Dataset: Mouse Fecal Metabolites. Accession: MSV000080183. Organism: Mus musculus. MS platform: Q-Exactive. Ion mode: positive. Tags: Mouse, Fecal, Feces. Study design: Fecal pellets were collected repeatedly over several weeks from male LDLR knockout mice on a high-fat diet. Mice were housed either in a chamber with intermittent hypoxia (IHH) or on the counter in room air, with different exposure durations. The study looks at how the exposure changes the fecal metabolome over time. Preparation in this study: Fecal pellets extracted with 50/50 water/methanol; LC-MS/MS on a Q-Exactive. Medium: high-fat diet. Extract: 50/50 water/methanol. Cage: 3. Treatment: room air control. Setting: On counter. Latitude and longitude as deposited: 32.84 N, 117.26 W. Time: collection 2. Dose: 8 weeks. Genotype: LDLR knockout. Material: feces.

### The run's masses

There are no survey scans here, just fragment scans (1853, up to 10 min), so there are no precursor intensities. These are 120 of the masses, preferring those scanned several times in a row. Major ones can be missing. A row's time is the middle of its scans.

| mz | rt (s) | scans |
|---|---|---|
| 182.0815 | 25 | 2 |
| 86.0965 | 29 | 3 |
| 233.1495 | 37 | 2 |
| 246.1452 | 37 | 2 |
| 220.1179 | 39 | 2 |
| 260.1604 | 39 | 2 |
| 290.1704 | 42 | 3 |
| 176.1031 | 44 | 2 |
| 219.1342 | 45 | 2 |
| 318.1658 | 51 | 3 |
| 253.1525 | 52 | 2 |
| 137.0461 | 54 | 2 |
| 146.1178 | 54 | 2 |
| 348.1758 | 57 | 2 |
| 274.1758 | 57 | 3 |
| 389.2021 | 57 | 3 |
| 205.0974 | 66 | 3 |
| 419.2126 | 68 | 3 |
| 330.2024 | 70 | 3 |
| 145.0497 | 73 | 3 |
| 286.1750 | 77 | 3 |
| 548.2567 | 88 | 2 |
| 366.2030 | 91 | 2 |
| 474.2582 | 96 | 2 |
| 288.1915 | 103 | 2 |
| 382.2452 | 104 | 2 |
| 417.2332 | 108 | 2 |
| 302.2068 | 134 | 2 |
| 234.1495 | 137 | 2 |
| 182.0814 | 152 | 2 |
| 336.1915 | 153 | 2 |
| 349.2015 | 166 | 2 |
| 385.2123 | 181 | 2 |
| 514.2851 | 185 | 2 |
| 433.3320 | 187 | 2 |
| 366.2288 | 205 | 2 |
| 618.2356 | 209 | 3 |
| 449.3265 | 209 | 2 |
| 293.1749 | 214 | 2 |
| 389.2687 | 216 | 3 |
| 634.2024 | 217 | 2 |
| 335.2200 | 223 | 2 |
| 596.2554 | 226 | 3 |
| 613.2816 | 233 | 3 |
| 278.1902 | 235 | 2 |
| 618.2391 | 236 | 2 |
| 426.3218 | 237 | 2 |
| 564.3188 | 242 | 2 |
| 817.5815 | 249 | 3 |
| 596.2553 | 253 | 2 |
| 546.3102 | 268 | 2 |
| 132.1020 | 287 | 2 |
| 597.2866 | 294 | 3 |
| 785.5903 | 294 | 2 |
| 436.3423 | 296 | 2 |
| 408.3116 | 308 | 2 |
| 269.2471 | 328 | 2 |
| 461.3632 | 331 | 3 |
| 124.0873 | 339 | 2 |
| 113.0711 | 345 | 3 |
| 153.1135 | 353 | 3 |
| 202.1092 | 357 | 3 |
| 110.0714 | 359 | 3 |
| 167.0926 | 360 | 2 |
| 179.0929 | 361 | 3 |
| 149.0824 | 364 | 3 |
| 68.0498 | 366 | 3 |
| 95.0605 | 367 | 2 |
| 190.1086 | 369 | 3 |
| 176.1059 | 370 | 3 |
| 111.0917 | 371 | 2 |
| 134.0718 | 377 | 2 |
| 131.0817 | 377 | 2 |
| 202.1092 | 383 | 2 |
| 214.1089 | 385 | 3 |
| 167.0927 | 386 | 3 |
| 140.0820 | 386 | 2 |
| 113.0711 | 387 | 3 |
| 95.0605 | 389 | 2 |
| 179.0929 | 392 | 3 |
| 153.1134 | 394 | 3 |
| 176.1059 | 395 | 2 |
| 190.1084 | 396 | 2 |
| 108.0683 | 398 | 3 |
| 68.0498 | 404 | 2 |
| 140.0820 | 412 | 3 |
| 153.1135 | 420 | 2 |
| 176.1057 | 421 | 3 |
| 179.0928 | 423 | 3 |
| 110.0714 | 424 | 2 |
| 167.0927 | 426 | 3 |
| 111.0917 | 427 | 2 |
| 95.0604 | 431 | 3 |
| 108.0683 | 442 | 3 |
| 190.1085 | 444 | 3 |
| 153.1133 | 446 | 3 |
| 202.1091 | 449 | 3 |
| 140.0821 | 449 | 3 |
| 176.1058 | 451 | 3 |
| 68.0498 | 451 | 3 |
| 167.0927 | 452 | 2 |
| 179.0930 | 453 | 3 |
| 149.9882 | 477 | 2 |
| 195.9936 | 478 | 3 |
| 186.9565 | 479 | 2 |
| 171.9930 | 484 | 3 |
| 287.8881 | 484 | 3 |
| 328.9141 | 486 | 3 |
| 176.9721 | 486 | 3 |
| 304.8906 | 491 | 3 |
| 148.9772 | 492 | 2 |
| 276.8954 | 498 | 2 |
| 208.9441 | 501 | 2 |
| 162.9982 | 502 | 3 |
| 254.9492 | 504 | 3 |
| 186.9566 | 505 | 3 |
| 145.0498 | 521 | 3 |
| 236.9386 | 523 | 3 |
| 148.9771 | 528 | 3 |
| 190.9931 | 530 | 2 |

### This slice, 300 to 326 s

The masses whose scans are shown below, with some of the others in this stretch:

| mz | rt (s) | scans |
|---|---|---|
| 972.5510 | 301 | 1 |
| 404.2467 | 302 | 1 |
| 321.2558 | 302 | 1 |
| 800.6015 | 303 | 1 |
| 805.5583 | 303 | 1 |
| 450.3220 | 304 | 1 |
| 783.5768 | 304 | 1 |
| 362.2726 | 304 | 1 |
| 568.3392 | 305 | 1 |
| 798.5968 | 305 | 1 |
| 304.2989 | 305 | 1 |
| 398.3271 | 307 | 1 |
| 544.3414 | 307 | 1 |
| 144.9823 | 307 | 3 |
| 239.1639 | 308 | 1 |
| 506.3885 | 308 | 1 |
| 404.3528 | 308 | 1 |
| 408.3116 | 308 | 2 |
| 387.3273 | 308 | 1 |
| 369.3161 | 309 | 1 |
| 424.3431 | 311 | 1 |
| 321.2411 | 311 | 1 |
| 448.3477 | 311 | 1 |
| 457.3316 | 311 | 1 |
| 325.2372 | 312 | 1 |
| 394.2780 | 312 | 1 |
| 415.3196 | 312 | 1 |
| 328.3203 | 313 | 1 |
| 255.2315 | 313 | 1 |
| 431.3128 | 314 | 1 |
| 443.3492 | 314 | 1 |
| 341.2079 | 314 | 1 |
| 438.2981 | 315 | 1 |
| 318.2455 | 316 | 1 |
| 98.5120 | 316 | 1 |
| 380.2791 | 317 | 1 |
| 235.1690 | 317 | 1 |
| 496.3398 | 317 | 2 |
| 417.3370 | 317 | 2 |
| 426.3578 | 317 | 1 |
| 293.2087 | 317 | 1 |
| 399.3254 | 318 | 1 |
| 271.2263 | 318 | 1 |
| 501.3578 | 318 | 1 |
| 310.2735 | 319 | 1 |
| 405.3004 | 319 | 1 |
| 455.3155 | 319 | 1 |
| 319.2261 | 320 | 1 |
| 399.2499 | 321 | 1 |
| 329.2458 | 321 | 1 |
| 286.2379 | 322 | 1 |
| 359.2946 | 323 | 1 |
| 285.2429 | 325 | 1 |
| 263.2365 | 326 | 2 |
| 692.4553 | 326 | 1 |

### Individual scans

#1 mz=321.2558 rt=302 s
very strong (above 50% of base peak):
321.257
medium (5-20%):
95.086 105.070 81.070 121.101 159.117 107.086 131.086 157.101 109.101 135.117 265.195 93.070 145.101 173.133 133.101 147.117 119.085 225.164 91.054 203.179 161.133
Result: Ion formula probably C24H33+. Confidence 0.56.
Peak formulas, by exact mass: m/z 321.257 C24H33+ (precursor) | m/z 265.195 C20H25+ loss of C4H8 | m/z 225.164 C17H21+ loss of C7H12 | m/z 203.179 C15H23+ | m/z 173.133 C13H17+ | m/z 161.133 C12H17+ | m/z 159.117 C12H15+ | m/z 157.101 C12H13+ | m/z 147.117 C11H15+ | m/z 145.101 C11H13+ | m/z 135.117 C10H15+ | m/z 133.101 C10H13+ | m/z 131.086 C10H11+ | m/z 121.101 C9H13+ | m/z 119.085 C9H11+ | m/z 109.101 C8H13+ | m/z 107.086 C8H11+ | m/z 105.070 C8H9+ | m/z 95.086 C7H11+ | m/z 93.070 C7H9+ | m/z 91.054 C7H7+ | m/z 81.070 C6H9+

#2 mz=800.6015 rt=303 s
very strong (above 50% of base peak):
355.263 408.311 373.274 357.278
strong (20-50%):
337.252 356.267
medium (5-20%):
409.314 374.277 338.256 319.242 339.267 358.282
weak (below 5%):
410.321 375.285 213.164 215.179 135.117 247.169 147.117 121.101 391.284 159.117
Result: Ion formula probably C48H82NO8+. This ion alone may not settle the call. Confidence 0.76.
Peak formulas, by exact mass: m/z 408.311 C24H42NO4+ | m/z 373.274 C24H37O3+ | m/z 357.278 C24H37O2+ | m/z 355.263 C24H35O2+ | m/z 339.267 C24H35O+ | m/z 337.252 C24H33O+ | m/z 319.242 C24H31+ | m/z 213.164 C16H21+

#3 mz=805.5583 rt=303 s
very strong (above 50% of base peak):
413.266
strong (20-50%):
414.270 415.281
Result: [M+Na]+ of C48H78O8; a weak lead is CC(CCC(=O)O)C1CCC2C3C(O)CC4CC(OC(=O)CCC(C)C5CCC6C7C(O)CC8CC(O)CCC8(C)C7CC(O)C56C)CCC4(C)C3CCC12C or something close to it. This ion alone may not settle the call. Confidence 0.51.
Peak formulas, by exact mass: m/z 415.281 C24H40NaO4+

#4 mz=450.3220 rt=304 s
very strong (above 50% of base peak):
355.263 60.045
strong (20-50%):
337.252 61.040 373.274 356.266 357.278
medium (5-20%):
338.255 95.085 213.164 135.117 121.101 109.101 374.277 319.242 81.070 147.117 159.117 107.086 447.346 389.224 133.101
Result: Ion formula probably C26H44NO5+. Confidence 0.90. Class: Steroids and steroid derivatives.
Peak formulas, by exact mass: m/z 373.274 C24H37O3+ loss of C2H7NO2 | m/z 357.278 C24H37O2+ loss of C2H7NO3 | m/z 355.263 C24H35O2+ | m/z 337.252 C24H33O+ | m/z 319.242 C24H31+ | m/z 213.164 C16H21+ | m/z 159.117 C12H15+ | m/z 147.117 C11H15+ | m/z 135.117 C10H15+ | m/z 133.101 C10H13+ | m/z 121.101 C9H13+ | m/z 109.101 C8H13+ | m/z 107.086 C8H11+ | m/z 95.085 C7H11+ | m/z 81.070 C6H9+

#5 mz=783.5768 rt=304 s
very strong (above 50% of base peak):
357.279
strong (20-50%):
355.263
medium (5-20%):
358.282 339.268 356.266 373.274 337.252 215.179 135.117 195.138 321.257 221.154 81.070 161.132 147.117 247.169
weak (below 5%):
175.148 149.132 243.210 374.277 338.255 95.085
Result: Appears at about the same time as scan 3, and together they fit one molecule, C48H78O8, as [M+Na]+ there and [M+H]+ here. [M+H]+ of C48H78O8; a weak lead is CC(CCC(=O)O)C1CCC2C3C(O)CC4CC(OC(=O)CCC(C)C5CCC6C7C(O)CC8CC(O)CCC8(C)C7CC(O)C56C)CCC4(C)C3CCC12C or something close to it. Confidence 0.51.
Peak formulas, by exact mass: m/z 373.274 C24H37O3+ | m/z 357.279 C24H37O2+ | m/z 355.263 C24H35O2+ | m/z 339.268 C24H35O+ | m/z 337.252 C24H33O+ | m/z 321.257 C24H33+ | m/z 247.169 C16H23O2+ | m/z 243.210 C18H27+ | m/z 221.154 C14H21O2+ | m/z 215.179 C16H23+ | m/z 195.138 C12H19O2+ | m/z 175.148 C13H19+ | m/z 161.132 C12H17+ | m/z 149.132 C11H17+ | m/z 147.117 C11H15+ | m/z 135.117 C10H15+ | m/z 95.085 C7H11+ | m/z 81.070 C6H9+
Chance of each structure for C48H78O8 [M+H]+: 0.38 CC(CCC(=O)O)C1CCC2C3C(O)CC4CC(OC(=O)CCC(C)C5CCC6C7C(O)CC8CC(O)CCC8(C)C7CC(O)C56C)CCC4(C)C3CCC12C | 0.10 CC(CCC(=O)OC1CCC2(C)C(C1)CC(O)C1C2CC(O)C2(C)C(C(C)CCC(=O)O)CCC12)C1CCC2C3CCC4CC(O)CCC4(C)C3CC(O)C12C | 0.07 CC(CCC(=O)OC1CCC2(C)C(C1)CC(O)C1C2CC(O)C2(C)C(C(C)CCC(=O)O)CCC12)C1CCC2C3C(O)CC4CC(O)CCC4(C)C3CCC12C | 0.45 none of these

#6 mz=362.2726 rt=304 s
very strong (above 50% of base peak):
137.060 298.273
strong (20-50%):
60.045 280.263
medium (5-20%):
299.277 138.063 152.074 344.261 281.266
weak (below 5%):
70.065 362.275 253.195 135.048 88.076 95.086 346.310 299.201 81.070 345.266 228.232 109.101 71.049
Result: Likely formula C19H39NO3S ([M+H]+, ion C19H40NO3S+). A better scan would help confirm this. Confidence 0.81.
Peak formulas, by exact mass: m/z 362.275 C19H40NO3S+ (precursor) | m/z 344.261 C19H38NO2S+ loss of H2O | m/z 298.273 C18H36NO2+ loss of CH4OS | m/z 280.263 C18H34NO+ | m/z 152.074 C5H14NO2S+ | m/z 137.060 C8H9O2+ | m/z 135.048 C5H11O2S+ | m/z 70.065 C4H8N+ | m/z 60.045 C2H6NO+

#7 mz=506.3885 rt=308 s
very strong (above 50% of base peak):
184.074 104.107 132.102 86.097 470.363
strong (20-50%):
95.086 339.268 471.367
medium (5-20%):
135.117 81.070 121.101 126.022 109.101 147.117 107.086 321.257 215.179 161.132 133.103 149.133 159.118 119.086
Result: By mass alone: 161.132 C12H17+, 159.118 C12H15+, 149.133 C11H17+, 147.117 C11H15+, 135.117 C10H15+, 121.101 C9H13+, 119.086 C9H11+, 109.101 C8H13+, 107.086 C8H11+, 104.107 C5H14NO+, 95.086 C7H11+, 86.097 C5H12N+, 81.070 C6H9+.

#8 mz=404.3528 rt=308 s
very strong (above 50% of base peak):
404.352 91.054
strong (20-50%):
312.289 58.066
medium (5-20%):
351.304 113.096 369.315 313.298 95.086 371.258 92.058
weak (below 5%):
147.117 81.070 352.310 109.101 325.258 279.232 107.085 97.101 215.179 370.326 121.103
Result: Mass differences fit H2O + NH3 to 369.315. Tentative formulas, best first: C26H46NO2+ 0.74. Top candidate: [M+H]+ of C26H45NO2. If C26H46NO2+: fragment formulas: 369.315 C26H41O+, 351.304 C26H39+, 312.289 C19H38NO2+, 279.232 C18H31O2+, 215.179 C16H23+, 147.117 C11H15+, 113.096 C7H13O+, 109.101 C8H13+, 107.085 C8H11+, 97.101 C7H13+, 95.086 C7H11+, 91.054 C7H7+, 81.070 C6H9+, 58.066 C3H8N+.

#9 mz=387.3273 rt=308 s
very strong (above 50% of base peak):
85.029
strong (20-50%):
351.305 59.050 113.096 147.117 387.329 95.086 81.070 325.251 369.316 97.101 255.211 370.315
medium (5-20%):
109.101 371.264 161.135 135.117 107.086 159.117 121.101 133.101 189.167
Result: Mass differences fit H2O to 369.316, 2 H2O to 351.305. By mass alone: 159.117 C12H15+, 147.117 C11H15+, 135.117 C10H15+, 133.101 C10H13+, 121.101 C9H13+, 109.101 C8H13+, 107.086 C8H11+, 97.101 C7H13+, 95.086 C7H11+, 85.029 C4H5O2+, 81.070 C6H9+, 59.050 C3H7O+.

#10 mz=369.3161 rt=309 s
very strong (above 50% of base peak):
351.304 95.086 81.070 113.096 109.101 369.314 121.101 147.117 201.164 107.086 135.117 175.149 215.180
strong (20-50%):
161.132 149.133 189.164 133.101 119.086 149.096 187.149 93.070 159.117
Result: Ion formula C26H41O+; adduct and structure open. Confidence 1.00. Class: Steroids and steroid derivatives.
Peak formulas, by exact mass: m/z 369.314 C26H41O+ (precursor) | m/z 351.304 C26H39+ loss of H2O | m/z 215.180 C16H23+ | m/z 201.164 C15H21+ | m/z 189.164 C14H21+ | m/z 187.149 C14H19+ | m/z 175.149 C13H19+ | m/z 161.132 C12H17+ | m/z 159.117 C12H15+ | m/z 149.133 C11H17+ | m/z 149.096 C10H13O+ | m/z 147.117 C11H15+ | m/z 135.117 C10H15+ | m/z 133.101 C10H13+ | m/z 121.101 C9H13+ | m/z 119.086 C9H11+ | m/z 113.096 C7H13O+ | m/z 109.101 C8H13+ | m/z 107.086 C8H11+ | m/z 95.086 C7H11+ | m/z 93.070 C7H9+ | m/z 81.070 C6H9+

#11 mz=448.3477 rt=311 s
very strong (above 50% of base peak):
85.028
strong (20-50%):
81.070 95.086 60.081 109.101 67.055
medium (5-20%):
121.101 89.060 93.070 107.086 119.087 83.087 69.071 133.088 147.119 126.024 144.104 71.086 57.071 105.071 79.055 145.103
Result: By mass alone: 121.101 C9H13+, 109.101 C8H13+, 107.086 C8H11+, 95.086 C7H11+, 93.070 C7H9+, 89.060 C4H9O2+, 85.028 C4H5O2+, 83.087 C6H11+, 81.070 C6H9+, 79.055 C6H7+, 71.086 C5H11+, 69.071 C5H9+, 67.055 C5H7+, 60.081 C3H10N+, 57.071 C4H9+.

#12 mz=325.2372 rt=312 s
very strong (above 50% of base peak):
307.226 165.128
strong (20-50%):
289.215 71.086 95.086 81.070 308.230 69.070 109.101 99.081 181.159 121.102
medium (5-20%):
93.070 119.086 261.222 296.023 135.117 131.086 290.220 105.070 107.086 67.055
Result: Level 3: related to FA 18:2;O, with +CO (+27.9949 Da). (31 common, 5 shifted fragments) Likely C19H32O4, observed as [M+H]+. The link is tentative.
Peak formulas, by exact mass: m/z 307.226 C19H31O3+ loss of H2O | m/z 289.215 C19H29O2+ loss of 2 H2O | m/z 261.222 C18H29O+ loss of CH2O2 + H2O | m/z 181.159 C12H21O+ | m/z 165.128 C11H17O+ | m/z 135.117 C10H15+ | m/z 131.086 C10H11+ | m/z 121.102 C9H13+ | m/z 119.086 C9H11+ | m/z 109.101 C8H13+ | m/z 107.086 C8H11+ | m/z 105.070 C8H9+ | m/z 99.081 C6H11O+ | m/z 95.086 C7H11+ | m/z 93.070 C7H9+ | m/z 81.070 C6H9+ | m/z 71.086 C5H11+ | m/z 69.070 C5H9+ | m/z 67.055 C5H7+

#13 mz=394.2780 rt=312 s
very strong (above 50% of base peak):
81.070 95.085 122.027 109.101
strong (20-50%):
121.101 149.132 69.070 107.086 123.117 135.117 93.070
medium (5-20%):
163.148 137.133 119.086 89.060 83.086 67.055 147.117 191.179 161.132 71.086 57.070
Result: [M+H]+ of C23H39NO2S; best candidate, uncertain: S-geranylgeranyl-cysteine, CC(C)=CCCC(C)=CCCC(C)=CCCC(C)=CCSCC(N)C(=O)O. Confidence 0.58. Class: Prenol lipids.
Peak formulas, by exact mass: m/z 191.179 C14H23+ | m/z 163.148 C12H19+ | m/z 161.132 C12H17+ | m/z 149.132 C11H17+ | m/z 147.117 C11H15+ | m/z 137.133 C10H17+ | m/z 135.117 C10H15+ | m/z 123.117 C9H15+ | m/z 122.027 C3H8NO2S+ | m/z 121.101 C9H13+ | m/z 119.086 C9H11+ | m/z 109.101 C8H13+ | m/z 107.086 C8H11+ | m/z 95.085 C7H11+ | m/z 93.070 C7H9+ | m/z 83.086 C6H11+ | m/z 81.070 C6H9+ | m/z 71.086 C5H11+ | m/z 69.070 C5H9+ | m/z 67.055 C5H7+ | m/z 57.070 C4H9+
Chance of each structure for C23H39NO2S [M+H]+: 0.58 S-geranylgeranyl-cysteine, CC(C)=CCCC(C)=CCCC(C)=CCCC(C)=CCSCC(N)C(=O)O | 0.06 CC(C)=CCCC(C)=CCC(C=C(C)CCC=C(C)C)SCC(N)C(=O)O | 0.05 CC(C)=CCCC(C)=CCCC(C)=CCCC(C)=CCNC(CS)C(=O)O | 0.03 CC(C)=CCCC(C)=CCCC(C)=CCCC(C)=CCOC(=O)C(N)CS | 0.28 none of these

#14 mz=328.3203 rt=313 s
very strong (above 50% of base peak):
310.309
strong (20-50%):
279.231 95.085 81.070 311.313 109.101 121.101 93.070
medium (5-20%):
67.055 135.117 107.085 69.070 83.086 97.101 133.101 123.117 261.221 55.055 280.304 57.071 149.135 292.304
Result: Likely formula C20H41NO2 ([M+H]+, ion C20H42NO2+). Confidence 0.79.
Peak formulas, by exact mass: m/z 310.309 C20H40NO+ loss of H2O | m/z 135.117 C10H15+ | m/z 133.101 C10H13+ | m/z 123.117 C9H15+ | m/z 121.101 C9H13+ | m/z 109.101 C8H13+ | m/z 107.085 C8H11+ | m/z 97.101 C7H13+ | m/z 95.085 C7H11+ | m/z 93.070 C7H9+ | m/z 83.086 C6H11+ | m/z 81.070 C6H9+ | m/z 69.070 C5H9+ | m/z 67.055 C5H7+ | m/z 57.071 C4H9+ | m/z 55.055 C4H7+

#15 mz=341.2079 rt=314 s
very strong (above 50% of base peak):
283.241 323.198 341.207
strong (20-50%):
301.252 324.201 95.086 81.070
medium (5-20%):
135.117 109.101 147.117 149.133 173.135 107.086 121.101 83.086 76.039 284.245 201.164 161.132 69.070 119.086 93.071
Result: Likely formula C20H30O3 ([M+Na]+, ion C20H30NaO3+). A better scan would help confirm this. Confidence 0.82.
Peak formulas, by exact mass: m/z 341.207 C20H30NaO3+ (precursor) | m/z 323.198 C20H28NaO2+ loss of H2O | m/z 201.164 C15H21+ | m/z 161.132 C12H17+ | m/z 149.133 C11H17+ | m/z 147.117 C11H15+ | m/z 135.117 C10H15+ | m/z 121.101 C9H13+ | m/z 119.086 C9H11+ | m/z 109.101 C8H13+ | m/z 107.086 C8H11+ | m/z 95.086 C7H11+ | m/z 93.071 C7H9+ | m/z 83.086 C6H11+ | m/z 81.070 C6H9+ | m/z 69.070 C5H9+
Chance of each structure for C20H30O3 [M+Na]+: 0.05 12-Hydroxyabietic acid, CC(C)C1=CC2=CCC3C(C)(C(=O)O)CCCC3(C)C2CC1O | 0.05 (Ent-7alpha)-7-Hydroxy-8(14),15-pimaradien-19-oic acid, C=CC1(C)C=C2C(O)CC3C(C)(C(=O)O)CCCC3(C)C2CC1 | 0.90 none of these

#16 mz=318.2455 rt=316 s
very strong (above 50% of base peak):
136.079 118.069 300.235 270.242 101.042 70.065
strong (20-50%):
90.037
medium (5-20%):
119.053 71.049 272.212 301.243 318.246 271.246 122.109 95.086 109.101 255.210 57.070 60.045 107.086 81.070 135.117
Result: Likely formula C17H35NO2S ([M+H]+, ion C17H36NO2S+). Confidence 0.98.
Peak formulas, by exact mass: m/z 318.246 C17H36NO2S+ (precursor) | m/z 300.235 C17H34NOS+ loss of H2O | m/z 270.242 C16H32NO2+ loss of CH4S | m/z 136.079 C5H14NOS+ | m/z 135.117 C10H15+ | m/z 119.053 C5H11OS+ | m/z 118.069 C5H12NS+ | m/z 109.101 C8H13+ | m/z 107.086 C8H11+ | m/z 101.042 C5H9S+ | m/z 95.086 C7H11+ | m/z 90.037 C3H8NS+ | m/z 81.070 C6H9+ | m/z 71.049 C4H7O+ | m/z 70.065 C4H8N+ | m/z 60.045 C2H6NO+ | m/z 57.070 C4H9+
Chance of each structure for C17H35NO2S [M+H]+: 0.23 N-(1-hydroxy-4-methylsulfanylbutan-2-yl)dodecanamide, CCCCCCCCCCCC(=O)NC(CO)CCSC | 0.77 none of these

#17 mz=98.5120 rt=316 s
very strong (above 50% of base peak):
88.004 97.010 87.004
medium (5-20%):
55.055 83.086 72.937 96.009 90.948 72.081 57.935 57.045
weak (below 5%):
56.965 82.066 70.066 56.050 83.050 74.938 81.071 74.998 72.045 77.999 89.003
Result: Unassigned.

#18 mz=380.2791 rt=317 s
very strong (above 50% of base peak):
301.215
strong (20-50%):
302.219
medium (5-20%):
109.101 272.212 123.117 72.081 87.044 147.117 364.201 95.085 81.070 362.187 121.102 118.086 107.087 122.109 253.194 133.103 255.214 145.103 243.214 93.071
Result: Ion formula C22H38NO4+; adduct and structure open. Confidence 0.98.
Peak formulas, by exact mass: m/z 301.215 C20H29O2+ | m/z 272.212 C19H28O+• | m/z 253.194 C19H25+ | m/z 147.117 C11H15+ | m/z 123.117 C9H15+ | m/z 121.102 C9H13+ | m/z 118.086 C5H12NO2+ | m/z 109.101 C8H13+ | m/z 95.085 C7H11+ | m/z 93.071 C7H9+ | m/z 87.044 C4H7O2+ | m/z 81.070 C6H9+ | m/z 72.081 C4H10N+

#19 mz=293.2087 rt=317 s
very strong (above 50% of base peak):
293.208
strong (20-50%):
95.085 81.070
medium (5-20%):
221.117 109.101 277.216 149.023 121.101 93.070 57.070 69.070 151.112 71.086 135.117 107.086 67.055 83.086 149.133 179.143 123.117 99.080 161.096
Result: Ion formula C16H30NaO3+; adduct and structure open. This ion alone may not settle the call. Confidence 0.97.
Peak formulas, by exact mass: m/z 293.208 C16H30NaO3+ (precursor) | m/z 179.143 C12H19O+ | m/z 151.112 C10H15O+ | m/z 149.133 C11H17+ | m/z 135.117 C10H15+ | m/z 123.117 C9H15+ | m/z 121.101 C9H13+ | m/z 109.101 C8H13+ | m/z 107.086 C8H11+ | m/z 99.080 C6H11O+ | m/z 95.085 C7H11+ | m/z 93.070 C7H9+ | m/z 83.086 C6H11+ | m/z 81.070 C6H9+ | m/z 71.086 C5H11+ | m/z 69.070 C5H9+ | m/z 67.055 C5H7+ | m/z 57.070 C4H9+

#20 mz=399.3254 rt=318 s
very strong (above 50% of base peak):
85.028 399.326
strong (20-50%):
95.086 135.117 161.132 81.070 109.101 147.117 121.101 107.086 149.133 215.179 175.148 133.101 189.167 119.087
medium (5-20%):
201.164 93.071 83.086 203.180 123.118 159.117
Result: Likely formula C27H46O4 ([M+H-2H2O]+, ion C27H43O2+). Confidence 0.72. Class: Steroids and steroid derivatives.
Peak formulas, by exact mass: m/z 399.326 C27H43O2+ (precursor) | m/z 215.179 C16H23+ | m/z 203.180 C15H23+ | m/z 201.164 C15H21+ | m/z 175.148 C13H19+ | m/z 161.132 C12H17+ | m/z 159.117 C12H15+ | m/z 149.133 C11H17+ | m/z 147.117 C11H15+ | m/z 135.117 C10H15+ | m/z 133.101 C10H13+ | m/z 121.101 C9H13+ | m/z 109.101 C8H13+ | m/z 107.086 C8H11+ | m/z 95.086 C7H11+ | m/z 93.071 C7H9+ | m/z 85.028 C4H5O2+ | m/z 83.086 C6H11+ | m/z 81.070 C6H9+
Chance of each structure: 0.20 3beta,7beta-Dihydroxy-5beta-cholestan-26-oic acid, CC(CCCC(C)C1CCC2C3C(O)CC4CC(O)CCC4(C)C3CCC12C)C(=O)O as [M+H-2H2O]+ | 0.20 3-hydroxy-5-cholestenoic acid, CC(CCCC(C)C1CCC2C3CC=C4CC(O)CCC4(C)C3CCC12C)C(=O)O as [M+H-H2O]+ | 0.60 none of these

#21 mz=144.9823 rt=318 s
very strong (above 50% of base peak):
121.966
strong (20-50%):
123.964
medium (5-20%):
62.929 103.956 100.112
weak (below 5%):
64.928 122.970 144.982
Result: Reads as inorganic or metal-containing ion. Confidence 0.80.

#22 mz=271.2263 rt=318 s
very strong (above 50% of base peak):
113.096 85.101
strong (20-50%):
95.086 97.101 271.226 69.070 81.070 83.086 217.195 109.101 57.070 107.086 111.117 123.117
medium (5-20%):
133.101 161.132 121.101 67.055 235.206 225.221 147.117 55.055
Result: Likely formula C16H30O3 ([M+H]+, ion C16H31O3+). Confidence 0.88.
Peak formulas, by exact mass: m/z 271.226 C16H31O3+ (precursor) | m/z 235.206 C16H27O+ loss of 2 H2O | m/z 225.221 C15H29O+ loss of CH2O2 | m/z 217.195 C16H25+ loss of 3 H2O | m/z 147.117 C11H15+ | m/z 133.101 C10H13+ | m/z 123.117 C9H15+ | m/z 121.101 C9H13+ | m/z 113.096 C7H13O+ | m/z 111.117 C8H15+ | m/z 109.101 C8H13+ | m/z 107.086 C8H11+ | m/z 97.101 C7H13+ | m/z 95.086 C7H11+ | m/z 85.101 C6H13+ | m/z 83.086 C6H11+ | m/z 81.070 C6H9+ | m/z 69.070 C5H9+ | m/z 67.055 C5H7+ | m/z 57.070 C4H9+ | m/z 55.055 C4H7+

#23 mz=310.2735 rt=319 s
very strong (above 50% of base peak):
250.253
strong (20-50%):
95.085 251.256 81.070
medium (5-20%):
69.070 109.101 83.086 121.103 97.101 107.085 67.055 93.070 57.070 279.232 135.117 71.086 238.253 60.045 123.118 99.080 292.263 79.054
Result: Ion formula C19H36NO2+; adduct and structure open. Confidence 1.00.
Peak formulas, by exact mass: m/z 292.263 C19H34NO+ loss of H2O | m/z 279.232 C18H31O2+ loss of CH5N | m/z 250.253 C17H32N+ loss of C2H4O2 | m/z 238.253 C16H32N+ loss of C3H4O2 | m/z 135.117 C10H15+ | m/z 109.101 C8H13+ | m/z 107.085 C8H11+ | m/z 99.080 C6H11O+ | m/z 97.101 C7H13+ | m/z 95.085 C7H11+ | m/z 93.070 C7H9+ | m/z 83.086 C6H11+ | m/z 81.070 C6H9+ | m/z 79.054 C6H7+ | m/z 71.086 C5H11+ | m/z 69.070 C5H9+ | m/z 67.055 C5H7+ | m/z 60.045 C2H6NO+ | m/z 57.070 C4H9+

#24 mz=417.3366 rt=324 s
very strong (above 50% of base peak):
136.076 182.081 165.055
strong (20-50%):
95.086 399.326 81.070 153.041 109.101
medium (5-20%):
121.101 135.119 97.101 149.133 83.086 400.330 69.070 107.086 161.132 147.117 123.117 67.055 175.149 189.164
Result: Elutes with scan 20, and together they fit one molecule, C27H46O4, as [M+H-2H2O]+ there and [M+H-H2O]+ here. The ion is then C27H45O3+.
Peak formulas, by exact mass: m/z 399.326 C27H43O2+ loss of H2O | m/z 189.164 C14H21+ | m/z 175.149 C13H19+ | m/z 165.055 C9H9O3+ | m/z 161.132 C12H17+ | m/z 149.133 C11H17+ | m/z 147.117 C11H15+ | m/z 123.117 C9H15+ | m/z 121.101 C9H13+ | m/z 109.101 C8H13+ | m/z 107.086 C8H11+ | m/z 97.101 C7H13+ | m/z 95.086 C7H11+ | m/z 83.086 C6H11+ | m/z 81.070 C6H9+ | m/z 69.070 C5H9+ | m/z 67.055 C5H7+
Chance of each structure: 0.07 Calcitriol, C=C1C(=CC=C2CCCC3(C)C2CCC3C(C)CCCC(C)(C)O)CC(O)CC1O as [M+H]+ | 0.06 3-hydroxy-5-cholestenoic acid, CC(CCCC(C)C1CCC2C3CC=C4CC(O)CCC4(C)C3CCC12C)C(=O)O as [M+H]+ | 0.03 CC(CCC(O)C(C)C(=O)O)C1CCC2C3CCC4CC(O)CCC4(C)C3CCC12C as [M+H-H2O]+ | 0.84 none of these

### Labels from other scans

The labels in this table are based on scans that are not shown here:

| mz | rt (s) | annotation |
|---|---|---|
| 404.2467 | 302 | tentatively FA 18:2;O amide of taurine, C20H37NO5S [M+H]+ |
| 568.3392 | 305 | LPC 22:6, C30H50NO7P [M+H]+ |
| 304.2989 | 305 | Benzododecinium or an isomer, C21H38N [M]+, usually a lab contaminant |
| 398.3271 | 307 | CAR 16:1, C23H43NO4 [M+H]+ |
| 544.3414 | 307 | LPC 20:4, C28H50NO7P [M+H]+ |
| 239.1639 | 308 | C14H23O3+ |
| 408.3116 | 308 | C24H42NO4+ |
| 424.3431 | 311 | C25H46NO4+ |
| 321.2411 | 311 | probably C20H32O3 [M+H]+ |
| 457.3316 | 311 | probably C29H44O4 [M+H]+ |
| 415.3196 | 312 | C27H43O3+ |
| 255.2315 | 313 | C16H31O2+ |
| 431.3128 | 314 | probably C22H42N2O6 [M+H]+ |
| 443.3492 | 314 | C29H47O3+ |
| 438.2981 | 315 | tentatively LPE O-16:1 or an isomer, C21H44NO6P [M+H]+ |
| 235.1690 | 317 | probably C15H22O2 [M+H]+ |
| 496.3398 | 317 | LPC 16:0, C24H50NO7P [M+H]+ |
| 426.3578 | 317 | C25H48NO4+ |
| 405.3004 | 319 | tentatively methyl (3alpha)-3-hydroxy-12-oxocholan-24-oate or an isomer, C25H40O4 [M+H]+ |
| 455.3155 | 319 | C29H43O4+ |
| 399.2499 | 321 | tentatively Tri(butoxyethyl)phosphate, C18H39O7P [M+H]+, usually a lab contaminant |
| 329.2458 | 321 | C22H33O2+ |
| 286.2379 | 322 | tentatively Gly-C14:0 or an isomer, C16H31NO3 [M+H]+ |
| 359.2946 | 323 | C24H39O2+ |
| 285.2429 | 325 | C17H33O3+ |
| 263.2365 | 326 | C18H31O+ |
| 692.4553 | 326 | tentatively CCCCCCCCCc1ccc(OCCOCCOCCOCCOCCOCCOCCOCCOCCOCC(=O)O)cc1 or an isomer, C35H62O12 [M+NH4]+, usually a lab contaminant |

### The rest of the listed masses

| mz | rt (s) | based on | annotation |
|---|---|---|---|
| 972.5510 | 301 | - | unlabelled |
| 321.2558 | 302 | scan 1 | tentatively C24H33+ |
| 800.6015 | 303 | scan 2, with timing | probably [M+NH4]+ of the molecule that gives 783.5768 (C48H78O8) |
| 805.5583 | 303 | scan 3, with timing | probably [M+Na]+ of the molecule that gives 783.5768 (C48H78O8) |
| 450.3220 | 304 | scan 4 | tentatively C26H44NO5+ |
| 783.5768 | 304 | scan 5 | tentatively CC(CCC(=O)O)C1CCC2C3C(O)CC4CC(OC(=O)CCC(C)C5CCC6C7C(O)CC8CC(O)CCC8(C)C7CC(O)C56C)CCC4(C)C3CCC12C or an isomer, C48H78O8 [M+H]+ |
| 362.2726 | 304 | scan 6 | probably C19H39NO3S [M+H]+ |
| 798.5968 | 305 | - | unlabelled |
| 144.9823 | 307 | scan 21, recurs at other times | probably an inorganic or metal-containing ion (perhaps background, or a peak's tail) |
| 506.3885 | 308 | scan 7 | unlabelled |
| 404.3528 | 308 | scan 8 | unlabelled |
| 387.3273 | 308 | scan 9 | unlabelled |
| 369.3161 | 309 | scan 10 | C26H41O+ |
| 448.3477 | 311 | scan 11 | unlabelled |
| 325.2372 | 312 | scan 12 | probably C19H32O4 [M+H]+ |
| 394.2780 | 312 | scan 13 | tentatively S-geranylgeranyl-cysteine, C23H39NO2S [M+H]+ |
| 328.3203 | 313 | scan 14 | probably C20H41NO2 [M+H]+ |
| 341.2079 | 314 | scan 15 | probably C20H30O3 [M+Na]+ |
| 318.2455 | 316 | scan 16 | probably C17H35NO2S [M+H]+ |
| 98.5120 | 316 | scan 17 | unlabelled |
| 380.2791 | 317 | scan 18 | C22H38NO4+ |
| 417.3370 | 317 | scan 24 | C27H45O3+ |
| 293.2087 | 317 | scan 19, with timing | probably [M+Na]+ of the molecule that gives 271.2263 (C16H30O3) |
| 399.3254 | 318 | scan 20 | probably C27H46O4 [M+H-2H2O]+ |
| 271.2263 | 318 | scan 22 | probably C16H30O3 [M+H]+ |
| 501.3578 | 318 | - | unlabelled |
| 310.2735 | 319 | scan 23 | C19H36NO2+ |
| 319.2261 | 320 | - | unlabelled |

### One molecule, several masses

- At 304 s, 3 masses probably come from one molecule, tentatively CC(CCC(=O)O)C1CCC2C3C(O)CC4CC(OC(=O)CCC(C)C5CCC6C7C(O)CC8CC(O)CCC8(C)C7CC(O)C56C)CCC4(C)C3CCC12C or an isomer (C48H78O8): 783.5768 [M+H]+, 805.5583 [M+Na]+ and 800.6015 [M+NH4]+.
- At 318 s, 2 masses probably come from one molecule, C16H30O3: 271.2263 [M+H]+ and 293.2087 [M+Na]+.